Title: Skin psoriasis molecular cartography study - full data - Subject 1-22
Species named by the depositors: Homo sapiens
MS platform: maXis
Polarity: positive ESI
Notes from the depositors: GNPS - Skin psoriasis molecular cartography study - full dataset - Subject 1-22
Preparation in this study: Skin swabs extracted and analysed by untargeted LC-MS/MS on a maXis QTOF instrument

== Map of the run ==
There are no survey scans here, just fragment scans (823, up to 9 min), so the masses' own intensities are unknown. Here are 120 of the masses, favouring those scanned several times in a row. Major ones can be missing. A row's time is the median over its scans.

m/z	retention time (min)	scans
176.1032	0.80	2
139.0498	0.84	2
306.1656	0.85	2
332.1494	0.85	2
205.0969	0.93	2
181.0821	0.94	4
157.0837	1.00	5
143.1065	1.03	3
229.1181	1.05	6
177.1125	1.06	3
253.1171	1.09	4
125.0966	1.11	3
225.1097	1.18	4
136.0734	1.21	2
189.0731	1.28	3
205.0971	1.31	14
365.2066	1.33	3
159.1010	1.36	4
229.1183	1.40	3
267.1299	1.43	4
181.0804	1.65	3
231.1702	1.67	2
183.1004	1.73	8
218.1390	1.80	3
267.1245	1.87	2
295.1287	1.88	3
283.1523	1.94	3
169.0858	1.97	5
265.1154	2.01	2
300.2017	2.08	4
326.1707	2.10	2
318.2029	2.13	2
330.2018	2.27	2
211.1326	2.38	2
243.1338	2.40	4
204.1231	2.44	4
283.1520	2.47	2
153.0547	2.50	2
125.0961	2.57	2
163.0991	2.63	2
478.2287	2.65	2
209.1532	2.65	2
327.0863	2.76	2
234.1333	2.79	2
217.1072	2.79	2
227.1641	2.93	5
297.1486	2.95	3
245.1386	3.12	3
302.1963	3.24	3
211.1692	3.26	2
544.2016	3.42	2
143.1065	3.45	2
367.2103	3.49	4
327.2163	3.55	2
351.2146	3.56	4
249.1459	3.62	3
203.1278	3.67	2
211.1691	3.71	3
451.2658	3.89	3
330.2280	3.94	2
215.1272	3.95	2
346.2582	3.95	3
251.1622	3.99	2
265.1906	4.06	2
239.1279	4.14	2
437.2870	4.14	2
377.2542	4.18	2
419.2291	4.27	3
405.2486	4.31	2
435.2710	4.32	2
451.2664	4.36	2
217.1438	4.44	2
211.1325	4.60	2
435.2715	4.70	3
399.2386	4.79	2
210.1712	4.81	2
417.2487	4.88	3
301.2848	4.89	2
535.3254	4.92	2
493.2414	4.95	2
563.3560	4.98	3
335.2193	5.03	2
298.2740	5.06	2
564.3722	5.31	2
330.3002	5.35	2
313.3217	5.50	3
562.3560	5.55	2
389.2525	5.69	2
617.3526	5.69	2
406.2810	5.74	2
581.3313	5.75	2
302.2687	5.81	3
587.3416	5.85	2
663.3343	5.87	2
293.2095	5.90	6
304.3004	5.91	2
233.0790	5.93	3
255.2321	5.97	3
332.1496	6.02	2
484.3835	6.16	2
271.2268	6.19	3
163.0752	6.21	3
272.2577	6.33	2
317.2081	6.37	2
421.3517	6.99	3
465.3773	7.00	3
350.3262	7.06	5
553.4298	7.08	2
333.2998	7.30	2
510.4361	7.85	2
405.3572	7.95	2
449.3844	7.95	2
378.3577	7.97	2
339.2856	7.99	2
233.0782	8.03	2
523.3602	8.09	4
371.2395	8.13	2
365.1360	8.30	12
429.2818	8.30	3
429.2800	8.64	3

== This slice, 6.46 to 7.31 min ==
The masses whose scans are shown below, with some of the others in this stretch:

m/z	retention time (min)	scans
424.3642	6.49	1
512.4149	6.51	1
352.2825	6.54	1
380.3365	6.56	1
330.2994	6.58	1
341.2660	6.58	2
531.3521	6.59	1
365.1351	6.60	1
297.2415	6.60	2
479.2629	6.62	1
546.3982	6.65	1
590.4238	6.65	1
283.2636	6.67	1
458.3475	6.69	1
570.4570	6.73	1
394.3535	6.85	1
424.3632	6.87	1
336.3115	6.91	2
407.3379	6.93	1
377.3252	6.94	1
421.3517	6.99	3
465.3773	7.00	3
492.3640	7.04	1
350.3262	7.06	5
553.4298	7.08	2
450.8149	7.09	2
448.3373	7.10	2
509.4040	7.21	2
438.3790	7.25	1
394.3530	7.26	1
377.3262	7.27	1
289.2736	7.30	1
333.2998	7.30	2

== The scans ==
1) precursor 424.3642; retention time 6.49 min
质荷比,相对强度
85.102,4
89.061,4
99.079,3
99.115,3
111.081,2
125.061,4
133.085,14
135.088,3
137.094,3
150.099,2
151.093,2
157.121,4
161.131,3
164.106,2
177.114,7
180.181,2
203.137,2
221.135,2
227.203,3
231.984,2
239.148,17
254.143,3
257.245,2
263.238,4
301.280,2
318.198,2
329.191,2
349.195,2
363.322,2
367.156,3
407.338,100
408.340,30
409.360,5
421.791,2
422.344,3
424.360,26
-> Likely Laureth-5, CCCCCCCCCCCCOCCOCCOCCOCCOCCO or a close isomer (C22H46O6, [M+NH4]+). (p = 0.78). Likely class: Organooxygen compounds.
Peaks:
- 424.360 = precursor
- 407.338 = C22H47O6+
- 239.148 = C10H23O6+
- 157.121 = C9H17O2+
- 85.102 = C6H13+

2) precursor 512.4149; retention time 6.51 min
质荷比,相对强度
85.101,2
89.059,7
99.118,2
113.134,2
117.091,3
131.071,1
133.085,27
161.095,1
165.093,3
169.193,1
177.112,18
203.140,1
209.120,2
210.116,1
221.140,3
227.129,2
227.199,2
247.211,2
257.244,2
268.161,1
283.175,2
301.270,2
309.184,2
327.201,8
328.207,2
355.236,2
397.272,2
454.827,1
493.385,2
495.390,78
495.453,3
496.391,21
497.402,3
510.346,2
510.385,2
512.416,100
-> [M+NH4]+ of C26H54O8; a weak lead is Dodecylheptaglycol, CCCCCCCCCCCCOCCOCCOCCOCCOCCOCCOCCO or something close to it. (p = 0.67). Likely class: Organooxygen compounds.
Peaks:
- 512.416 = precursor
- 495.390 = C26H55O8+
- 327.201 = C14H31O8+
- 177.112 = C8H17O4+
- 133.085 = C6H13O3+
- 117.091 = C6H13O2+
- 89.059 = C4H9O2+

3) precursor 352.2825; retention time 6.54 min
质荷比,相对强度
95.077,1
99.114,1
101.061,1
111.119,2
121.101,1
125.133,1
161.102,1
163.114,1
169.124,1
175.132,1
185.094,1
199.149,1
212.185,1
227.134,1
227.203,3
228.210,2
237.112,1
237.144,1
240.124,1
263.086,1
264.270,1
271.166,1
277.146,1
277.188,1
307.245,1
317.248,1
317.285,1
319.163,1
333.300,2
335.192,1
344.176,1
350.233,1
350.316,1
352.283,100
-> The ion is C19H39NNaO3+. This ion alone may not settle the call.

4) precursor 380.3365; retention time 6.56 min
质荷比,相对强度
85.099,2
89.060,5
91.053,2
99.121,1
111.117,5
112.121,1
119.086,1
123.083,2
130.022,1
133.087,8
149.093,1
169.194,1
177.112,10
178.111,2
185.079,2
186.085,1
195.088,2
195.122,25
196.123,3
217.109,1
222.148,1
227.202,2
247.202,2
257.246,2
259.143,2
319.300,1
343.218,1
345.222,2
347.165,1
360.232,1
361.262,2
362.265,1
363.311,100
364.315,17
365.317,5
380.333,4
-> Likely 3,6,9,12-Tetraoxatetracosan-1-ol, CCCCCCCCCCCCOCCOCCOCCOCCO or a close isomer (C20H42O5, [M+NH4]+). (p = 0.82). Likely class: Organooxygen compounds.
Peaks:
- 380.333 = precursor
- 363.311 = C20H43O5+
- 195.122 = C8H19O5+
- 111.117 = C8H15+

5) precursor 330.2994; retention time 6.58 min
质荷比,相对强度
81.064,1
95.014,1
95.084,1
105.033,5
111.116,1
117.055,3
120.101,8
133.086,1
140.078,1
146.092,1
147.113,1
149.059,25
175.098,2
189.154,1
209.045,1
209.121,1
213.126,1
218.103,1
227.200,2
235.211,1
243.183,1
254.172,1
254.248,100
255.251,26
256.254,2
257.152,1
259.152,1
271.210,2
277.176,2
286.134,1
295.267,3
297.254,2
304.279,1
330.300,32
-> Likely formula C19H39NO3 ([M+H]+, ion C19H40NO3+). (p = 0.96). Likely class: Fatty Acyls.
Peaks:
- 330.300 = precursor
- 254.248 = C16H32NO+
- 120.101 = C5H14NO2+

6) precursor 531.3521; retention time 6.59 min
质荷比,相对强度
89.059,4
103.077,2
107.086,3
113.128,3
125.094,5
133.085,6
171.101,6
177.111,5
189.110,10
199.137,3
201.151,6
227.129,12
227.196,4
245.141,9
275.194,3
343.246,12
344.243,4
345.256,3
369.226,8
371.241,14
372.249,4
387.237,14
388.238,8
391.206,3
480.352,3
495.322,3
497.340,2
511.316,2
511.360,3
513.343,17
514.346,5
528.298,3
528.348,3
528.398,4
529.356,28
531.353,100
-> Tentative composition C26H52NaO9+. This ion alone may not settle the call.

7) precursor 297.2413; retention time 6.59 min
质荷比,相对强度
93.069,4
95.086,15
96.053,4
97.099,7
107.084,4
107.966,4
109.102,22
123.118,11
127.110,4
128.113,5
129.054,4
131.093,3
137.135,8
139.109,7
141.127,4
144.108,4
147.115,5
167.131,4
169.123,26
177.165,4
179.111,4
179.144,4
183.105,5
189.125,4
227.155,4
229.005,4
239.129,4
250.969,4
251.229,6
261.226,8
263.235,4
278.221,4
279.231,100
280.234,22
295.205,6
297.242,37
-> The ion is C18H33O3+. A better scan would help confirm this. (p = 0.95).
Peaks:
- 297.242 = precursor
- 279.231 = C18H31O2+
- 177.165 = C13H21+
- 169.123 = C10H17O2+
- 147.115 = C11H15+
- 141.127 = C9H17O+
- 123.118 = C9H15+
- 95.086 = C7H11+

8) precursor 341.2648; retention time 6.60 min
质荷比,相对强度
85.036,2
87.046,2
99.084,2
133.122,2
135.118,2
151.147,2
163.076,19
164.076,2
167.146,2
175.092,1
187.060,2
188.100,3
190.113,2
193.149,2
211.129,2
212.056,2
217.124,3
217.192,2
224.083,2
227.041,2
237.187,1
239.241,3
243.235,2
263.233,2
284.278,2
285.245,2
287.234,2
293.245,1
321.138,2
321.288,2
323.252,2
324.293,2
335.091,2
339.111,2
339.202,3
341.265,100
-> The ion is C18H38NaO4+. This ion alone may not settle the call.

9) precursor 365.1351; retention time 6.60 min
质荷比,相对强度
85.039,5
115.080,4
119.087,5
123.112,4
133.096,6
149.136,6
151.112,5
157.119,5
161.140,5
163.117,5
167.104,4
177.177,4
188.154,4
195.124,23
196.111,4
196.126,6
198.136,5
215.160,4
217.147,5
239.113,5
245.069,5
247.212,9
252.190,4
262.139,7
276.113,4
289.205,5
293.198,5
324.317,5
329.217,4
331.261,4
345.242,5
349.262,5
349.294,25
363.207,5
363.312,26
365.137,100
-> Tentative composition C20H22NaO5+. This ion alone may not settle the call.

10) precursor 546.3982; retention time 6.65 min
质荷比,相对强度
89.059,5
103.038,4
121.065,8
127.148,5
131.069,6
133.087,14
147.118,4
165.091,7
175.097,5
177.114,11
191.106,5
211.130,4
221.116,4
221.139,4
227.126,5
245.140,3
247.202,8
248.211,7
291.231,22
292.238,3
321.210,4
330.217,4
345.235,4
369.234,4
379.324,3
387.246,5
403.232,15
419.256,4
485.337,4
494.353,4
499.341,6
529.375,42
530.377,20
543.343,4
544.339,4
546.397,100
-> Tentative composition C29H56NO8+. (p = 0.60).
Peaks:
- 546.397 = precursor
- 529.375 = C29H53O8+
- 485.337 = C26H47NO7+•
- 403.232 = C20H35O8+
- 291.231 = C19H31O2+
- 227.126 = C12H19O4+
- 221.116 = C13H17O3+
- 191.106 = C12H15O2+
- 175.097 = C8H15O4+
- 165.091 = C10H13O2+
- 147.118 = C11H15+
- 127.148 = C9H19+
- 121.065 = C8H9O+
- 103.038 = C4H7O3+

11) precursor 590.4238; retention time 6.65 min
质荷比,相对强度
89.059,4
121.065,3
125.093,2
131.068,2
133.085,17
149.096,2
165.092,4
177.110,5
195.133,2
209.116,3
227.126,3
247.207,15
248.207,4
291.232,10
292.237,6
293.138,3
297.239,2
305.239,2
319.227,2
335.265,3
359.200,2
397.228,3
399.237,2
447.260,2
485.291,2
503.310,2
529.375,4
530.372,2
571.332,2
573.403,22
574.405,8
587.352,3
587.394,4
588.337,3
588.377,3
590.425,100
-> [M+NH4]+ of C31H56O9; best candidate, uncertain: CCCCCCCCCc1ccc(OCCOCCOCCOCCOCCOCCOCCOCCO)cc1. (p = 0.68).
Peaks:
- 590.425 = precursor
- 573.403 = C31H57O9+
- 529.375 = C29H53O8+
- 447.260 = C22H39O9+
- 319.227 = C20H31O3+
- 293.138 = C16H21O5+
- 292.237 = C19H32O2+•
- 291.232 = C19H31O2+
- 247.207 = C17H27O+
- 227.126 = C12H19O4+
- 209.116 = C12H17O3+
- 165.092 = C10H13O2+
- 149.096 = C10H13O+
- 121.065 = C8H9O+
Possible structures for C31H56O9 [M+NH4]+ (probability):
- CCCCCCCCCc1ccc(OCCOCCOCCOCCOCCOCCOCCOCCO)cc1 68%
- not listed 32%

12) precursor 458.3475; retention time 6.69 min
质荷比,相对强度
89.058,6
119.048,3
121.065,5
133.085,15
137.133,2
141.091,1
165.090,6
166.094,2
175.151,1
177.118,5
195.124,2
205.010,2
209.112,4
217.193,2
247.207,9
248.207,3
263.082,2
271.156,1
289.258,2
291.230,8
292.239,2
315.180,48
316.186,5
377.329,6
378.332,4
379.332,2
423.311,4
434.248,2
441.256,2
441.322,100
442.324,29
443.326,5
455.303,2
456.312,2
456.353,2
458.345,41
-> Likely formula C25H44O6 ([M+NH4]+, ion C25H48NO6+). (p = 0.94). Likely class: Benzene and substituted derivatives.
Peaks:
- 458.345 = precursor
- 441.322 = C25H45O6+
- 423.311 = C25H43O5+
- 315.180 = C16H27O6+
- 247.207 = C17H27O+
- 165.090 = C10H13O2+
- 121.065 = C8H9O+
Possible structures for C25H44O6 [M+NH4]+ (probability):
- CCCCCCC(C)(C)c1ccc(OCCOCCOCCOCCOCCO)cc1 50%
- CCCCCCCCCc1ccc(OCCOCCOCCOCCOCCO)cc1 6%
- CCC(C)CCC(CC)c1ccc(OCCOCCOCCOCCOCCO)cc1 4%
- CCCCCC(C)(CC)c1ccc(OCCOCCOCCOCCOCCO)cc1 4%
- not listed 36%

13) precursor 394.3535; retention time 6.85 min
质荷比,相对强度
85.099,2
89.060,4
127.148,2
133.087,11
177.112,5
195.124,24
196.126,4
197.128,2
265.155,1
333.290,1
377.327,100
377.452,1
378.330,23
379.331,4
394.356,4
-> Likely formula C21H44O5 ([M+NH4]+, ion C21H48NO5+). (p = 0.90). Likely class: Organooxygen compounds.
Peaks:
- 394.356 = precursor
- 377.327 = C21H45O5+
- 195.124 = C8H19O5+
Possible structures for C21H44O5 [M+NH4]+ (probability):
- 2-[2-[2-(2-tridecoxyethoxy)ethoxy]ethoxy]ethanol, CCCCCCCCCCCCCOCCOCCOCCOCCO 25%
- 2-[2-[2-[2-(11-methyldodecoxy)ethoxy]ethoxy]ethoxy]ethanol, CC(C)CCCCCCCCCCOCCOCCOCCOCCO 3%
- not listed 72%

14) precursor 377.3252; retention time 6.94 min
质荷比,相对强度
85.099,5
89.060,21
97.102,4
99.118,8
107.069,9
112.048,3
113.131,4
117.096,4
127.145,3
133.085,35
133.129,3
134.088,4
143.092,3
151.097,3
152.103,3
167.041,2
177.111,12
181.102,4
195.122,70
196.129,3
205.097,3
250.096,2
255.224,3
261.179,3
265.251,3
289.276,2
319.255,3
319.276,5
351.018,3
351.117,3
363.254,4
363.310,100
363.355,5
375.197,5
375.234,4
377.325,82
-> Likely formula C21H44O5 ([M+H]+, ion C21H45O5+). (p = 0.93).
Peaks:
- 377.325 = precursor
- 363.310 = C20H43O5+
- 195.122 = C8H19O5+
- 99.118 = C7H15+
Possible structures for C21H44O5 [M+H]+ (probability):
- 2-[2-[2-(2-tridecoxyethoxy)ethoxy]ethoxy]ethanol, CCCCCCCCCCCCCOCCOCCOCCOCCO 35%
- not listed 65%

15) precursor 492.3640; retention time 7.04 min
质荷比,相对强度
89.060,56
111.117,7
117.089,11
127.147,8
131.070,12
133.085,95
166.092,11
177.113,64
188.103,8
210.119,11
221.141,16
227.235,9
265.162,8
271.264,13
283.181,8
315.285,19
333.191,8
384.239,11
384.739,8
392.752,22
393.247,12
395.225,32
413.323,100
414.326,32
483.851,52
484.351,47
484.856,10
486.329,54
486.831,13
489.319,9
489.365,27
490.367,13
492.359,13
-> Small ions: 127.147 C9H19+, 111.117 C8H15+, 89.060 C4H9O2+.

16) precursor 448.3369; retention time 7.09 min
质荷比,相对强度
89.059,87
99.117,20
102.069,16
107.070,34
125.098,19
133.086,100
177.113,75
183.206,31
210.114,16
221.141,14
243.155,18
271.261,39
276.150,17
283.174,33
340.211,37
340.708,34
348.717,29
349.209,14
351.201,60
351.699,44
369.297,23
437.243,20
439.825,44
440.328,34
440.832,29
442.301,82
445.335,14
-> Small ions: 107.070 C4H11O3+, 99.117 C7H15+, 89.059 C4H9O2+.

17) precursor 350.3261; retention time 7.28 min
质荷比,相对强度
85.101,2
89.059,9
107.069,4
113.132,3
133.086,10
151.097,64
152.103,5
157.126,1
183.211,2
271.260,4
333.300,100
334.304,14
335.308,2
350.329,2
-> Likely formula C19H40O4 ([M+NH4]+, ion C19H44NO4+). (p = 0.99).
Peaks:
- 350.329 = precursor
- 333.300 = C19H41O4+
- 151.097 = C6H15O4+
Possible structures for C19H40O4 [M+NH4]+ (probability):
- 2-[2-(2-tridecoxyethoxy)ethoxy]ethanol, CCCCCCCCCCCCCOCCOCCOCCO 50%
- 2-[2-[2-(11-methyldodecoxy)ethoxy]ethoxy]ethanol, CC(C)CCCCCCCCCCOCCOCCOCCO 8%
- not listed 42%

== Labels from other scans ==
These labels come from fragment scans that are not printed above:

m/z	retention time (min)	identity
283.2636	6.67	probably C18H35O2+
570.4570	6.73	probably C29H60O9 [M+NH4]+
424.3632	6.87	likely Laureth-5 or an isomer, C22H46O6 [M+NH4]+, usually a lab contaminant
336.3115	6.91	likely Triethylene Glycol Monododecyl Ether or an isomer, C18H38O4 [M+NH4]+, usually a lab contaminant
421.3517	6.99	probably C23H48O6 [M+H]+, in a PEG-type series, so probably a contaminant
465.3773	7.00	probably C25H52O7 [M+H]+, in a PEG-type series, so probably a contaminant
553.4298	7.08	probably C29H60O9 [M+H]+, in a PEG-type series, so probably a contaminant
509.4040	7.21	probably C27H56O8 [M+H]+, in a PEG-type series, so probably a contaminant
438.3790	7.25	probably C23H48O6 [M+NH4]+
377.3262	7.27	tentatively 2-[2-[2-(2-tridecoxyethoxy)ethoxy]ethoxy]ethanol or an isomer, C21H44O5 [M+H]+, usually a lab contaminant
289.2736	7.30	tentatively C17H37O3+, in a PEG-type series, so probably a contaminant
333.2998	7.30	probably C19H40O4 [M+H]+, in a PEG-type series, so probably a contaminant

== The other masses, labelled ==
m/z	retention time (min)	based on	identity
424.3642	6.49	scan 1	likely Laureth-5 or an isomer, C22H46O6 [M+NH4]+, usually a lab contaminant
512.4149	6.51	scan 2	tentatively Dodecylheptaglycol or an isomer, C26H54O8 [M+NH4]+, usually a lab contaminant
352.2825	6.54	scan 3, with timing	probably [M+Na]+ of the molecule that gives 330.2994 (C19H39NO3)
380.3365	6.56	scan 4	likely 3,6,9,12-Tetraoxatetracosan-1-ol or an isomer, C20H42O5 [M+NH4]+, usually a lab contaminant
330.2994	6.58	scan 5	probably C19H39NO3 [M+H]+
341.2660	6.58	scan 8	probably C18H38NaO4+
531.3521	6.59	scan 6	tentatively C26H52NaO9+
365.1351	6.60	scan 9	tentatively C20H22NaO5+
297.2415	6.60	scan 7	probably C18H33O3+
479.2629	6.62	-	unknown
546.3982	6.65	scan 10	tentatively C29H56NO8+
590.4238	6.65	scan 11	tentatively CCCCCCCCCc1ccc(OCCOCCOCCOCCOCCOCCOCCOCCO)cc1, C31H56O9 [M+NH4]+, usually a lab contaminant
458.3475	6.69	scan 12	probably C25H44O6 [M+NH4]+
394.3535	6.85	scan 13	probably C21H44O5 [M+NH4]+
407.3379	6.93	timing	probably [M+H]+ of the molecule that gives 424.3632 (likely Laureth-5 or an isomer), usually a lab contaminant
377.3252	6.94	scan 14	probably C21H44O5 [M+H]+, in a PEG-type series, so probably a contaminant
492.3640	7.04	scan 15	unknown
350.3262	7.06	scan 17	probably C19H40O4 [M+NH4]+
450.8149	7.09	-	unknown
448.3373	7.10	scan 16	unknown
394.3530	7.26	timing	probably [M+NH4]+ of the molecule that gives 377.3262 (C21H44O5), usually a lab contaminant

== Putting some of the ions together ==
- At 6.58 min, 2 masses probably come from one molecule, C19H39NO3: 330.2994 [M+H]+ and 352.2825 [M+Na]+.
- At 6.87 min, 2 masses probably come from one molecule, likely Laureth-5 or an isomer (C22H46O6), usually a lab contaminant: 424.3632 [M+NH4]+ and 407.3379 [M+H]+.
- At 7.27 min, 2 masses probably come from one molecule, tentatively 2-[2-[2-(2-tridecoxyethoxy)ethoxy]ethoxy]ethanol or an isomer (C21H44O5), usually a lab contaminant: 377.3262 [M+H]+ and 394.3530 [M+NH4]+.